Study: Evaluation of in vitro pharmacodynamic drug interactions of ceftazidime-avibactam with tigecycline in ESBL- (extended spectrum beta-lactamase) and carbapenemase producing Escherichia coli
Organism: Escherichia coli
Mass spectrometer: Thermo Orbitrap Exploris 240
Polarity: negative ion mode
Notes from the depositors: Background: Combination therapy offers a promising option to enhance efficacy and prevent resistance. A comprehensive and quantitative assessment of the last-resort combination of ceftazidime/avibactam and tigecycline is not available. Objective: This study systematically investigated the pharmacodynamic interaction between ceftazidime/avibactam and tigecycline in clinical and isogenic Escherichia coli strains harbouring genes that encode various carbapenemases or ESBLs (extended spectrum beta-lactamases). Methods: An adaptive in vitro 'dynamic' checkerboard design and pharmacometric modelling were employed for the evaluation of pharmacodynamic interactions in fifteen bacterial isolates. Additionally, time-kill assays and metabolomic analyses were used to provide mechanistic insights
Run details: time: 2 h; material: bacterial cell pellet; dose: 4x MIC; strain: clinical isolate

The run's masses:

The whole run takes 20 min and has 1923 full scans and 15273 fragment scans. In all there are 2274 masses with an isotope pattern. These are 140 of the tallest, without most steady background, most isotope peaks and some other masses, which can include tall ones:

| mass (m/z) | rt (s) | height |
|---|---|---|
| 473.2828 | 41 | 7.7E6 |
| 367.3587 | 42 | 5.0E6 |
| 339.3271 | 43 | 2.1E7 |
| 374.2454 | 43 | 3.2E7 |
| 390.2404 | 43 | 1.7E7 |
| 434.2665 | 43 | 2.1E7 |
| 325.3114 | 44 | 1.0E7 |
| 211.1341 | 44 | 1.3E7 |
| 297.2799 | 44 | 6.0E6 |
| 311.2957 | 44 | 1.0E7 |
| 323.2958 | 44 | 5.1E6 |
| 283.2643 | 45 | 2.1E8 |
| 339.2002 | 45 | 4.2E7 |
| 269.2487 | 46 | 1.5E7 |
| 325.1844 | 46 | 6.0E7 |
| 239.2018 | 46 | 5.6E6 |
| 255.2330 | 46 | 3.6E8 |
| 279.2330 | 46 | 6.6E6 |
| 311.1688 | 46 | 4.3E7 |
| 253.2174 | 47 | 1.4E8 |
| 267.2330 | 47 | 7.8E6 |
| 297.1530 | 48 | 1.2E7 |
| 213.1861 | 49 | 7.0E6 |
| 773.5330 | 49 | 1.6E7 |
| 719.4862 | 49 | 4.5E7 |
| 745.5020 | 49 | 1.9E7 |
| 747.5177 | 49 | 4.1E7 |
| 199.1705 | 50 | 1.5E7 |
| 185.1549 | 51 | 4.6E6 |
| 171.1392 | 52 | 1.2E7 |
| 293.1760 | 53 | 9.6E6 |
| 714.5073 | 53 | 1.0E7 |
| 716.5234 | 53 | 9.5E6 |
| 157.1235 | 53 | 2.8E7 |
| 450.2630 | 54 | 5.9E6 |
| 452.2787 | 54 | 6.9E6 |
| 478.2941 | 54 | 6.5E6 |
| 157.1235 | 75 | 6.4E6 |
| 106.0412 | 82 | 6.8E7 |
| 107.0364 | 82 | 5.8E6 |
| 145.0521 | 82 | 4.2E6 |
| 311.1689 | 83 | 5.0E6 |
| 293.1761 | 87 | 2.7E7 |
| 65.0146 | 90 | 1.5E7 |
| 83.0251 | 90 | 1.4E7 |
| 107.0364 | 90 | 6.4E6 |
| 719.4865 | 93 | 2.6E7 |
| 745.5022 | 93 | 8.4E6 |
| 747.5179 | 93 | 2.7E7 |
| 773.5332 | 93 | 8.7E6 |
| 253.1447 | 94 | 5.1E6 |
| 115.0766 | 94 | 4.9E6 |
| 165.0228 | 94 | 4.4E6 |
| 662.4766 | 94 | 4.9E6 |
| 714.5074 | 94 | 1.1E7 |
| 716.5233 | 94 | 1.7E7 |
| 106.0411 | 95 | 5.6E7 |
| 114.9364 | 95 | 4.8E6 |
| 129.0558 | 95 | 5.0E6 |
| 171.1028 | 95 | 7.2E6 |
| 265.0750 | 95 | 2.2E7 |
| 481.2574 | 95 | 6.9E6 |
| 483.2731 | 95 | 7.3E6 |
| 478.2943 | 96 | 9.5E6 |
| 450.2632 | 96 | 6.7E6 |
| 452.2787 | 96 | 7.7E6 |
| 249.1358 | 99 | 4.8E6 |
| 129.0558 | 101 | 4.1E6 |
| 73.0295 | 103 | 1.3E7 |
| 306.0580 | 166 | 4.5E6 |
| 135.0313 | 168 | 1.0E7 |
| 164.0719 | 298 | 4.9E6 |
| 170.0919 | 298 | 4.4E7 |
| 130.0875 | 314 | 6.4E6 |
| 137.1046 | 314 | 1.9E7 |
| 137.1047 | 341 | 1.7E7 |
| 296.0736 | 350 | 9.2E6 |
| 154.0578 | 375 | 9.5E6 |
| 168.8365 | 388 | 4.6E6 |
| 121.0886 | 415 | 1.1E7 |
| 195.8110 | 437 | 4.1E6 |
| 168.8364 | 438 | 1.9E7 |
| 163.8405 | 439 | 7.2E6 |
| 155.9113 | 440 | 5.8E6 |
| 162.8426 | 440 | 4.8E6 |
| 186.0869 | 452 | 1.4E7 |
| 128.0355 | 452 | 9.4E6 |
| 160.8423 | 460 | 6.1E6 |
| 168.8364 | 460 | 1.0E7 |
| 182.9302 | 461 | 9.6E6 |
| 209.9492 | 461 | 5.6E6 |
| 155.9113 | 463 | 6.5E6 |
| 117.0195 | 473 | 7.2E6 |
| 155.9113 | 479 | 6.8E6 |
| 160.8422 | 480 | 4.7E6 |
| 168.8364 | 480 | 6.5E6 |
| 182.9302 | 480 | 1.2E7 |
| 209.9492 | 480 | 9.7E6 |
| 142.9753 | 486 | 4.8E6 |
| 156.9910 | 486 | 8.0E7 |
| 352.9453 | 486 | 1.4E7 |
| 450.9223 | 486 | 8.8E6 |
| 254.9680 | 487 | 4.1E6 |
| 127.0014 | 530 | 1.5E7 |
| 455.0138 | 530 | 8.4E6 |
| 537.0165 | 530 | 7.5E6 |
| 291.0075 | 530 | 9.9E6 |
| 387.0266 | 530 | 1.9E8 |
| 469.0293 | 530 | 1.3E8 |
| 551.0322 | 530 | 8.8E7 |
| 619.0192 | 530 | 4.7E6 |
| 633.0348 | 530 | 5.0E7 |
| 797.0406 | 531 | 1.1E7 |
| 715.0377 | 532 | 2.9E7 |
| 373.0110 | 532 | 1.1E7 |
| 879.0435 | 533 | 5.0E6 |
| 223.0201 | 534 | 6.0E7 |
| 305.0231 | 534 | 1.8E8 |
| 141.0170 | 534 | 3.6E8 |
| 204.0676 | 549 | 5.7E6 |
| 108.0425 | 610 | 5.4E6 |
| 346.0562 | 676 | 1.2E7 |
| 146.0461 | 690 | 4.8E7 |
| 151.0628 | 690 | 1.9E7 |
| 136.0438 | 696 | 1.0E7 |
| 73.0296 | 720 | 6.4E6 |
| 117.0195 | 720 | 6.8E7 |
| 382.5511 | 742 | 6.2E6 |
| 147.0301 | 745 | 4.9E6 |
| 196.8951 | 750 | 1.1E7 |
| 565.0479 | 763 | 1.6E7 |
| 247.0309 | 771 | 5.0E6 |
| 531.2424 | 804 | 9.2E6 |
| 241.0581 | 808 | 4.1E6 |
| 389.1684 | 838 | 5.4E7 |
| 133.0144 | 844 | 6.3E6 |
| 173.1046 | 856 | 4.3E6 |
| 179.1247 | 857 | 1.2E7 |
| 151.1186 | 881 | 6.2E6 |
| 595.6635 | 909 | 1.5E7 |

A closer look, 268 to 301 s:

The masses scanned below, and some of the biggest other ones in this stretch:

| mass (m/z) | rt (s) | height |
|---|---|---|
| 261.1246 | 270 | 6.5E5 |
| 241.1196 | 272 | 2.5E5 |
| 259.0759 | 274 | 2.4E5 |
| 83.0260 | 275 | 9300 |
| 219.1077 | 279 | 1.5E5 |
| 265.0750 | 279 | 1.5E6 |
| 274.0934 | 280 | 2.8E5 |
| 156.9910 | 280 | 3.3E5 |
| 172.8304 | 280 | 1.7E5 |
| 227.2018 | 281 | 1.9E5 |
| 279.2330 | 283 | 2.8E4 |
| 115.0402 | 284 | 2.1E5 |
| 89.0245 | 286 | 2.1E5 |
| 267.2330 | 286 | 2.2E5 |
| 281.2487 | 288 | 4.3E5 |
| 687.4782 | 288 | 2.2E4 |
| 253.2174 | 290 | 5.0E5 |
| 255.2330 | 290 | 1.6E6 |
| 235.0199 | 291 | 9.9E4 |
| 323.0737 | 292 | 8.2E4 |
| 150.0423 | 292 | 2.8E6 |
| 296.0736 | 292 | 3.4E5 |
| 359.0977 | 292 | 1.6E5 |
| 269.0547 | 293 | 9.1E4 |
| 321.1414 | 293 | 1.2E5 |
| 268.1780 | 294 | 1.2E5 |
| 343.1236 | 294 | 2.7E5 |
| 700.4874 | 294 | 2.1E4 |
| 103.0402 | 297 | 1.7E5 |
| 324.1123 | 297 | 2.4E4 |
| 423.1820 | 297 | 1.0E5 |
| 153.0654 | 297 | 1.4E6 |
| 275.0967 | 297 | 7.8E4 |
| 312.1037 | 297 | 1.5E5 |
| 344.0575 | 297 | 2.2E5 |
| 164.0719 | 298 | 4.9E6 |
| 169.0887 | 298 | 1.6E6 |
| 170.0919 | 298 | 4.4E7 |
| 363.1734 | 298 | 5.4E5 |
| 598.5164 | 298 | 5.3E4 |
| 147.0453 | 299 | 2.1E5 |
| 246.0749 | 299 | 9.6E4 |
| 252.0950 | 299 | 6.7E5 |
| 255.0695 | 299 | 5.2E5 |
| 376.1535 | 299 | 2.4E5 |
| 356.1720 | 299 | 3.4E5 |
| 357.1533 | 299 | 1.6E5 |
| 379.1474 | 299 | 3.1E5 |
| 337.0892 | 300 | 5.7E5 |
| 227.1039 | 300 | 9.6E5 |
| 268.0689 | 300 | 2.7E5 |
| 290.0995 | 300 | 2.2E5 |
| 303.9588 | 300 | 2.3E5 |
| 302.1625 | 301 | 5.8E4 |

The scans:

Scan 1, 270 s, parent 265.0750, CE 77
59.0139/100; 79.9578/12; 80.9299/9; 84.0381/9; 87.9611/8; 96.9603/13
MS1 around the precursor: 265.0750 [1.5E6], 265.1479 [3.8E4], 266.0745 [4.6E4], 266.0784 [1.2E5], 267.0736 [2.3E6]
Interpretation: C10H17O6S-; most likely C10H18O6S as [M-H]-. No structure assigned. This scan alone may not settle the call. Confidence 0.74.
Peak assignments:
  59.0139 = C2H3O2-
  96.9603 = HO4S-

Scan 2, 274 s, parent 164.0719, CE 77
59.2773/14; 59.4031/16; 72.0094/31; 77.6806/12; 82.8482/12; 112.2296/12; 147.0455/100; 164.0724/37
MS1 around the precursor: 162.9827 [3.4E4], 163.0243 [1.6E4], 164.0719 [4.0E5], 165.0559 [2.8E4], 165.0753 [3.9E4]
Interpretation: Phenylalanine, NC(Cc1ccccc1)C(=O)O; C9H11NO2, [M-H]-. No standard was run. Confidence 0.97. Likely class: Carboxylic acids and derivatives.
Ranked candidates for C9H11NO2 [M-H]-:
  Phenylalanine, NC(Cc1ccccc1)C(=O)O: 0.97
  something else: 0.03
Peak assignments:
  72.0094 = C2H2NO2-
  147.0455 = C9H7O2-
  164.0724 = precursor

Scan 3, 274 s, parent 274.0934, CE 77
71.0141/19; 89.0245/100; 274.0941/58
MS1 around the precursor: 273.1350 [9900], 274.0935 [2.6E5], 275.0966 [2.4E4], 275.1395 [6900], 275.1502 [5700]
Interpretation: C11H16NO7-; most likely C11H17NO7 as [M-H]-. No structure assigned. Confidence 0.98.
Ranked candidates for C11H17NO7 [M-H]-:
  CC(O)=NC1C2OCC(O2)C(O)C1OC(C)C(=O)O: 0.49
  CC(=O)NC1C2COC(O2)C(O)C1OC(C)C(=O)O: 0.04
  something else: 0.47
Peak assignments:
  71.0141 = C3H3O2-
  89.0245 = C3H5O3-
  274.0941 = precursor

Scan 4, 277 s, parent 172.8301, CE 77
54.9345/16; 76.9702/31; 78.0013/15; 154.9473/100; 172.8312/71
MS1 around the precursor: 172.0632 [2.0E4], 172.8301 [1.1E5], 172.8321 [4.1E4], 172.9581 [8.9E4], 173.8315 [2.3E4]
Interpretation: Likely inorganic or metal-containing ion. Confidence 0.65. The spectrum may be mixed.

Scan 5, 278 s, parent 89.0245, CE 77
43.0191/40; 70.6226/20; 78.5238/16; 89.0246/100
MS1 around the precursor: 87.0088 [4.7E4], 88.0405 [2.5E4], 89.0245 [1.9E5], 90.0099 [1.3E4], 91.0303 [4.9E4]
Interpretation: Composition C3H5O3-; not identified further. This scan alone may not settle the call. Confidence 0.98.
Peak assignments:
  43.0191 = C2H3O-
  89.0246 = precursor

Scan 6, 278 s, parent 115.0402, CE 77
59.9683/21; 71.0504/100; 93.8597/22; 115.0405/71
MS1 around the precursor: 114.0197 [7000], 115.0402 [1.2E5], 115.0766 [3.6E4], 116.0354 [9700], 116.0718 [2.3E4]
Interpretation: C5H7O3-; most likely C5H8O3 as [M-H]-. No structure assigned. Confidence 0.87.
Peak assignments:
  71.0504 = C4H7O-
  115.0405 = precursor

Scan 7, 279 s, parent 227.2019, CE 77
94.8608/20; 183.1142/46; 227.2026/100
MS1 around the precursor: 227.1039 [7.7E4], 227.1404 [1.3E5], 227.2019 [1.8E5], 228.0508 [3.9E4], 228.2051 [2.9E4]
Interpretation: Ion formula probably C14H27O2-. This scan alone may not settle the call. The spectrum may be mixed.

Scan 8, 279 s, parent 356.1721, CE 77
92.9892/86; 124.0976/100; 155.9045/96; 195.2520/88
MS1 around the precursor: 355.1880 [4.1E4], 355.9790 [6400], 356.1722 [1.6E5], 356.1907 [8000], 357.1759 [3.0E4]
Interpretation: Ion formula probably C17H26NO7-. This scan alone may not settle the call. Some main peaks are unassigned, so the spectrum may be mixed.

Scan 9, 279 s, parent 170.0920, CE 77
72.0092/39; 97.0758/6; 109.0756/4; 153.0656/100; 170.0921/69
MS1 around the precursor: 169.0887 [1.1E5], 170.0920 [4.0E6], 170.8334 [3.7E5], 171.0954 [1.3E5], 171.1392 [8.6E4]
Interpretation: Precursor loses NH3 to 153.0656. Formula: undetermined. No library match.

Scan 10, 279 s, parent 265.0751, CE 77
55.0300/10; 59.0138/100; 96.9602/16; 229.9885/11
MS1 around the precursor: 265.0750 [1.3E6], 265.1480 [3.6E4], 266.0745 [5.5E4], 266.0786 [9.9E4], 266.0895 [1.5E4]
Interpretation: Composition C10H17O6S-; not identified further. This scan alone may not settle the call. Confidence 0.91.
Peak assignments:
  59.0138 = C2H3O2-
  96.9602 = HO4S-

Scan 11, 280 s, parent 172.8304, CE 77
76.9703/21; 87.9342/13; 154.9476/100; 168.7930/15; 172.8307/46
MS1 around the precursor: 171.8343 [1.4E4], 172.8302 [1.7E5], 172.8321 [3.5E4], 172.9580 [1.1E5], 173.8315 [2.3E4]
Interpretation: Likely inorganic or metal-containing ion. Confidence 0.65. The spectrum may be mixed.

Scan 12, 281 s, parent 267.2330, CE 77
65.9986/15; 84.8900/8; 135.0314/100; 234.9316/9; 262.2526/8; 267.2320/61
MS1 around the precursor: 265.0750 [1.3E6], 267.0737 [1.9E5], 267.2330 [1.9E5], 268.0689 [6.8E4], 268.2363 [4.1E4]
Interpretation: Ion formula probably C17H31O2-. Some main peaks are unassigned, so the spectrum may be mixed. The spectrum may be mixed.

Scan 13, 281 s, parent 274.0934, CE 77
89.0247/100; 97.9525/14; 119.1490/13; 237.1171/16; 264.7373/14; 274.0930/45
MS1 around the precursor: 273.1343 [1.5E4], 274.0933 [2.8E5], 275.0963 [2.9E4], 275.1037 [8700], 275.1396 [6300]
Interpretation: C11H16NO7-; most likely C11H17NO7 as [M-H]-. No structure assigned. Confidence 0.73.
Ranked candidates for C11H17NO7 [M-H]-:
  CC(O)=NC1C2OCC(O2)C(O)C1OC(C)C(=O)O: 0.48
  CC(=O)NC1C2COC(O2)C(O)C1OC(C)C(=O)O: 0.05
  something else: 0.47
Peak assignments:
  89.0247 = C3H5O3-
  274.0930 = precursor

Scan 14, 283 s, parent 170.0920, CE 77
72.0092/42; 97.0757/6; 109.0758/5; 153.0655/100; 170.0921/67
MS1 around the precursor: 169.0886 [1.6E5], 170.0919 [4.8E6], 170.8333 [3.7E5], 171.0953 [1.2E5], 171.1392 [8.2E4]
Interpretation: Precursor loses NH3 to 153.0655. Formula: undetermined. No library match.

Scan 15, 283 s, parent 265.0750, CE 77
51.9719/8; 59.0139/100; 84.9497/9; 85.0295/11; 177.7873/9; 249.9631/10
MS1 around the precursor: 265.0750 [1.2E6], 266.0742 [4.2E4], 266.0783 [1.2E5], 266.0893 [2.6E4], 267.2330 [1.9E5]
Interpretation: C10H17O6S-; most likely C10H18O6S as [M-H]-. No structure assigned. This scan alone may not settle the call. Confidence 0.72.
Peak assignments:
  59.0139 = C2H3O2-
  85.0295 = C4H5O2-

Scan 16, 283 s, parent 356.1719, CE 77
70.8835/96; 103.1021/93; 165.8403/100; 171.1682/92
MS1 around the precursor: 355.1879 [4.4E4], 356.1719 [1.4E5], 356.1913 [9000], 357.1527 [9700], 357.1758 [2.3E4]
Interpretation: Ion formula probably C17H26NO7-. This scan alone may not settle the call. Some main peaks are unassigned, so the spectrum may be mixed.

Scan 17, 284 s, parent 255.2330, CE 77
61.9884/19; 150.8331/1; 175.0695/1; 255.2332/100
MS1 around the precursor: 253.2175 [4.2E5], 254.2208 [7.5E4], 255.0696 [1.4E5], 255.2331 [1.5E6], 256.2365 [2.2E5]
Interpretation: Composition C16H31O2-; not identified further.

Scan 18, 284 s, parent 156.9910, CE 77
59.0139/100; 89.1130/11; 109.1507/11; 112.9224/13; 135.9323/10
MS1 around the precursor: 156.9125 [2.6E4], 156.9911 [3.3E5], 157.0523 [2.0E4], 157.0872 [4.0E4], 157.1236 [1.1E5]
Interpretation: Precursor loses H3PO4 to 59.0139. Formula: undetermined. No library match.

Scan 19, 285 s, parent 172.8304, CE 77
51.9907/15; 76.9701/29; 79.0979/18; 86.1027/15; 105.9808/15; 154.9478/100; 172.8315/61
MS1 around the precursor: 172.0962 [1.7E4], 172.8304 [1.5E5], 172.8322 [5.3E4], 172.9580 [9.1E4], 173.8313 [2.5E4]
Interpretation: Likely inorganic or metal-containing ion. Confidence 0.65. The spectrum may be mixed.

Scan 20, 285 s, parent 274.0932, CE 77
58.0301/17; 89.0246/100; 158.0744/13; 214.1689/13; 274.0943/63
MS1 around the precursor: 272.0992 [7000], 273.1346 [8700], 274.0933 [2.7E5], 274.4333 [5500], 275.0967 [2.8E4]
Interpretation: [M-H]- of C11H17NO7; best candidate, uncertain: CC(O)=NC1C2OCC(O2)C(O)C1OC(C)C(=O)O. Confidence 0.54.
Ranked candidates for C11H17NO7 [M-H]-:
  CC(O)=NC1C2OCC(O2)C(O)C1OC(C)C(=O)O: 0.54
  CC(=O)NC1C2COC(O2)C(O)C1OC(C)C(=O)O: 0.12
  something else: 0.34
Peak assignments:
  58.0301 = C2H4NO-
  89.0246 = C3H5O3-
  274.0943 = precursor

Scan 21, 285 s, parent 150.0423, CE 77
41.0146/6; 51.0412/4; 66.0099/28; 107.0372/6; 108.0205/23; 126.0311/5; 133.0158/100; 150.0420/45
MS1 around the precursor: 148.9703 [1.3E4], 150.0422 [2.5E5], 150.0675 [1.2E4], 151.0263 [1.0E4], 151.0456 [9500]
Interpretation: [M-H]- of C5H5N5O, probably guanine, Nc1nc(O)c2[nH]cnc2n1. Confidence 0.90. Likely class: Imidazopyrimidines.
Ranked candidates for C5H5N5O [M-H]-:
  guanine, Nc1nc(O)c2[nH]cnc2n1: 0.90
  something else: 0.10
Peak assignments:
  107.0372 = C4H3N4-
  108.0205 = C4H2N3O-
  150.0420 = precursor

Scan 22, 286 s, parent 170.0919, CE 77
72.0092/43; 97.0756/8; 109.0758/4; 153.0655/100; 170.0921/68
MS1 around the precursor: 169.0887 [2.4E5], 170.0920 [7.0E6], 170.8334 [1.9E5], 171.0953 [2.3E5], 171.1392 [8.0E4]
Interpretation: Precursor loses NH3 to 153.0655. Formula: undetermined. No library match.

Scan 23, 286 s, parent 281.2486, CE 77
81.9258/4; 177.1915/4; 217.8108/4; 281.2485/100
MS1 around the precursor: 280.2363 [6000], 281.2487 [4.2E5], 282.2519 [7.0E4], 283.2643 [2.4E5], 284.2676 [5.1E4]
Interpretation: Composition C18H33O2-; not identified further.

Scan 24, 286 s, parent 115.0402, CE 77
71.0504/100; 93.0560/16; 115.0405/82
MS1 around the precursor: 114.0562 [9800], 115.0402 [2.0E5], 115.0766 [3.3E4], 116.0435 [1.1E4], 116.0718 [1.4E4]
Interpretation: C5H7O3-; most likely C5H8O3 as [M-H]-. No structure assigned. This scan alone may not settle the call. Confidence 0.92.
Ranked candidates for C5H8O3 [M-H]-:
  Levulinic acid, CC(=O)CCC(=O)O: 0.35
  5-oxopentanoate, O=CCCCC(=O)O: 0.11
  something else: 0.54
Peak assignments:
  71.0504 = C4H7O-
  115.0405 = precursor

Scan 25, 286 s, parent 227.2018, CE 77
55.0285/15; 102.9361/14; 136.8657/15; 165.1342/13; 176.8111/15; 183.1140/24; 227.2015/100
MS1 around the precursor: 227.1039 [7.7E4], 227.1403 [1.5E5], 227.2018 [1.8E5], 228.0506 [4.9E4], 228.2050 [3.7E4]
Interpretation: Ion formula probably C14H27O2-. The spectrum may be mixed.

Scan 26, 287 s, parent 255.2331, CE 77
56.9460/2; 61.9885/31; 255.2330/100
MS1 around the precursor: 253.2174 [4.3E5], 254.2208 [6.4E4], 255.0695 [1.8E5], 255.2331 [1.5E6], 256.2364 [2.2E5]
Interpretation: Composition C16H31O2-; not identified further. This scan alone may not settle the call.

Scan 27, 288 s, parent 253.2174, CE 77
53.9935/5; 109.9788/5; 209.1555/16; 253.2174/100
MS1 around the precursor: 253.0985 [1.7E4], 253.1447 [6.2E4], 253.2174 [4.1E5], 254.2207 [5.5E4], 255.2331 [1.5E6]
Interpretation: Tentatively the lipid FA 16:1 (C16H30O2, [M-H]-). Confidence 0.52.
Peak assignments:
  209.1555 = C13H21O2-
  253.2174 = precursor

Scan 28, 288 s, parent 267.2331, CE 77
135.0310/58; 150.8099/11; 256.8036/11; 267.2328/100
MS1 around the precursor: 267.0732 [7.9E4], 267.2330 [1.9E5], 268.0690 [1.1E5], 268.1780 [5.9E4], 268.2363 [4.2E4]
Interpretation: Ion formula probably C17H31O2-.

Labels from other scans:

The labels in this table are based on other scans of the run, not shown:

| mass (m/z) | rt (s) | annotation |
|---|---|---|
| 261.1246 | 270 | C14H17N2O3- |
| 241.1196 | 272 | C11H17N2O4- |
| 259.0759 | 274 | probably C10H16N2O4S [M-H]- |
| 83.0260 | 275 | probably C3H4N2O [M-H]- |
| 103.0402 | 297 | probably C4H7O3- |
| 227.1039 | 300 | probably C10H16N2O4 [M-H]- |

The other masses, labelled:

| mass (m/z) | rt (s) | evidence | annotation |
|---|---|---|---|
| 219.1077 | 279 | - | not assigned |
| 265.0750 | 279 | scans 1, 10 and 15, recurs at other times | probably C10H18O6S [M-H]- (perhaps background, or a peak's tail) |
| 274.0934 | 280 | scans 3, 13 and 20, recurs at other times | tentatively CC(O)=NC1C2OCC(O2)C(O)C1OC(C)C(=O)O, C11H17NO7 [M-H]- (perhaps background, or a peak's tail) |
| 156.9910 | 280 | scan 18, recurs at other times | not assigned (perhaps background, or a peak's tail) |
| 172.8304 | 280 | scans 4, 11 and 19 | probably an inorganic or metal-containing ion |
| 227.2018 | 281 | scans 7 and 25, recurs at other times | tentatively C14H27O2- (the spectrum may be mixed) (perhaps background, or a peak's tail) |
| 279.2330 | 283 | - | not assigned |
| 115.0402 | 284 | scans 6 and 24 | probably C5H8O3 [M-H]- |
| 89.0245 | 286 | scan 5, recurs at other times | probably C3H5O3- (perhaps background, or a peak's tail) |
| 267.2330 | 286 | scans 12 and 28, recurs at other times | tentatively C17H31O2- (the spectrum may be mixed) (perhaps background, or a peak's tail) |
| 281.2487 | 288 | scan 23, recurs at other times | probably C18H33O2- (perhaps background, or a peak's tail) |
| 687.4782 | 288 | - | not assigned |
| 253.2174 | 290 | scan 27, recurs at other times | tentatively FA 16:1, C16H30O2 [M-H]- (perhaps background, or a peak's tail) |
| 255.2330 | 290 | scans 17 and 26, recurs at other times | probably C16H31O2- (perhaps background, or a peak's tail) |
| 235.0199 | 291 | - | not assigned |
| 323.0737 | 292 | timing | probably [2M+Na-2H]- of the molecule that gives 150.0423 (likely guanine) |
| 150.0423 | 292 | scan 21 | likely guanine, C5H5N5O [M-H]- |
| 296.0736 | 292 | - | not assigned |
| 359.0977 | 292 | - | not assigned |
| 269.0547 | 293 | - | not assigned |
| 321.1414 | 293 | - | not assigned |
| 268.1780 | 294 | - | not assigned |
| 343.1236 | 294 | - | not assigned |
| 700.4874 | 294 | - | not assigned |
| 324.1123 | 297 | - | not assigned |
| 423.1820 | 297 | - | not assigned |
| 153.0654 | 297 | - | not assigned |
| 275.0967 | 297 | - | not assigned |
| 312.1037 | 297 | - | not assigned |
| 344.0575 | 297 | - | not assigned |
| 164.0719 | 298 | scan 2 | Phenylalanine, C9H11NO2 [M-H]- |
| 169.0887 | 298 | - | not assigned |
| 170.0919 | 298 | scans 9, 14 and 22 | not assigned |
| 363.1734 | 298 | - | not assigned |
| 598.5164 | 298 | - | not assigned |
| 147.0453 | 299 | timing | probably an in-source fragment of the molecule that gives 164.0719 (Phenylalanine) |
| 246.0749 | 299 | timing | probably [M-H+CH3COONa]- of the molecule that gives 164.0719 (Phenylalanine) |
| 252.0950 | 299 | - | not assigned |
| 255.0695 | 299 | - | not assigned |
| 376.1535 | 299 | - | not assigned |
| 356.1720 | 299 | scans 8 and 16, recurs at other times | tentatively C17H26NO7- (the spectrum may be mixed) (perhaps background, or a peak's tail) |
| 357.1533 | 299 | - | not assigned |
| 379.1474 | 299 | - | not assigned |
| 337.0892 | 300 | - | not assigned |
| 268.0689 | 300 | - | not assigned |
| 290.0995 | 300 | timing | probably [M+NO3]- of the molecule that gives 227.1039 (C10H16N2O4) |
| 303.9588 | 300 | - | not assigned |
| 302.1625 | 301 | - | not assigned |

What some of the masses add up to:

- At 292 s, 2 masses probably come from one molecule, likely guanine (C5H5N5O): 150.0423 [M-H]- and 323.0737 [2M+Na-2H]-.
- At 298 s, 3 masses probably come from one molecule, Phenylalanine (C9H11NO2): 164.0719 [M-H]-, 246.0749 [M-H+CH3COONa]- and 147.0453 fragment.
- At 300 s, 2 masses probably come from one molecule, C10H16N2O4: 227.1039 [M-H]- and 290.0995 [M+NO3]-.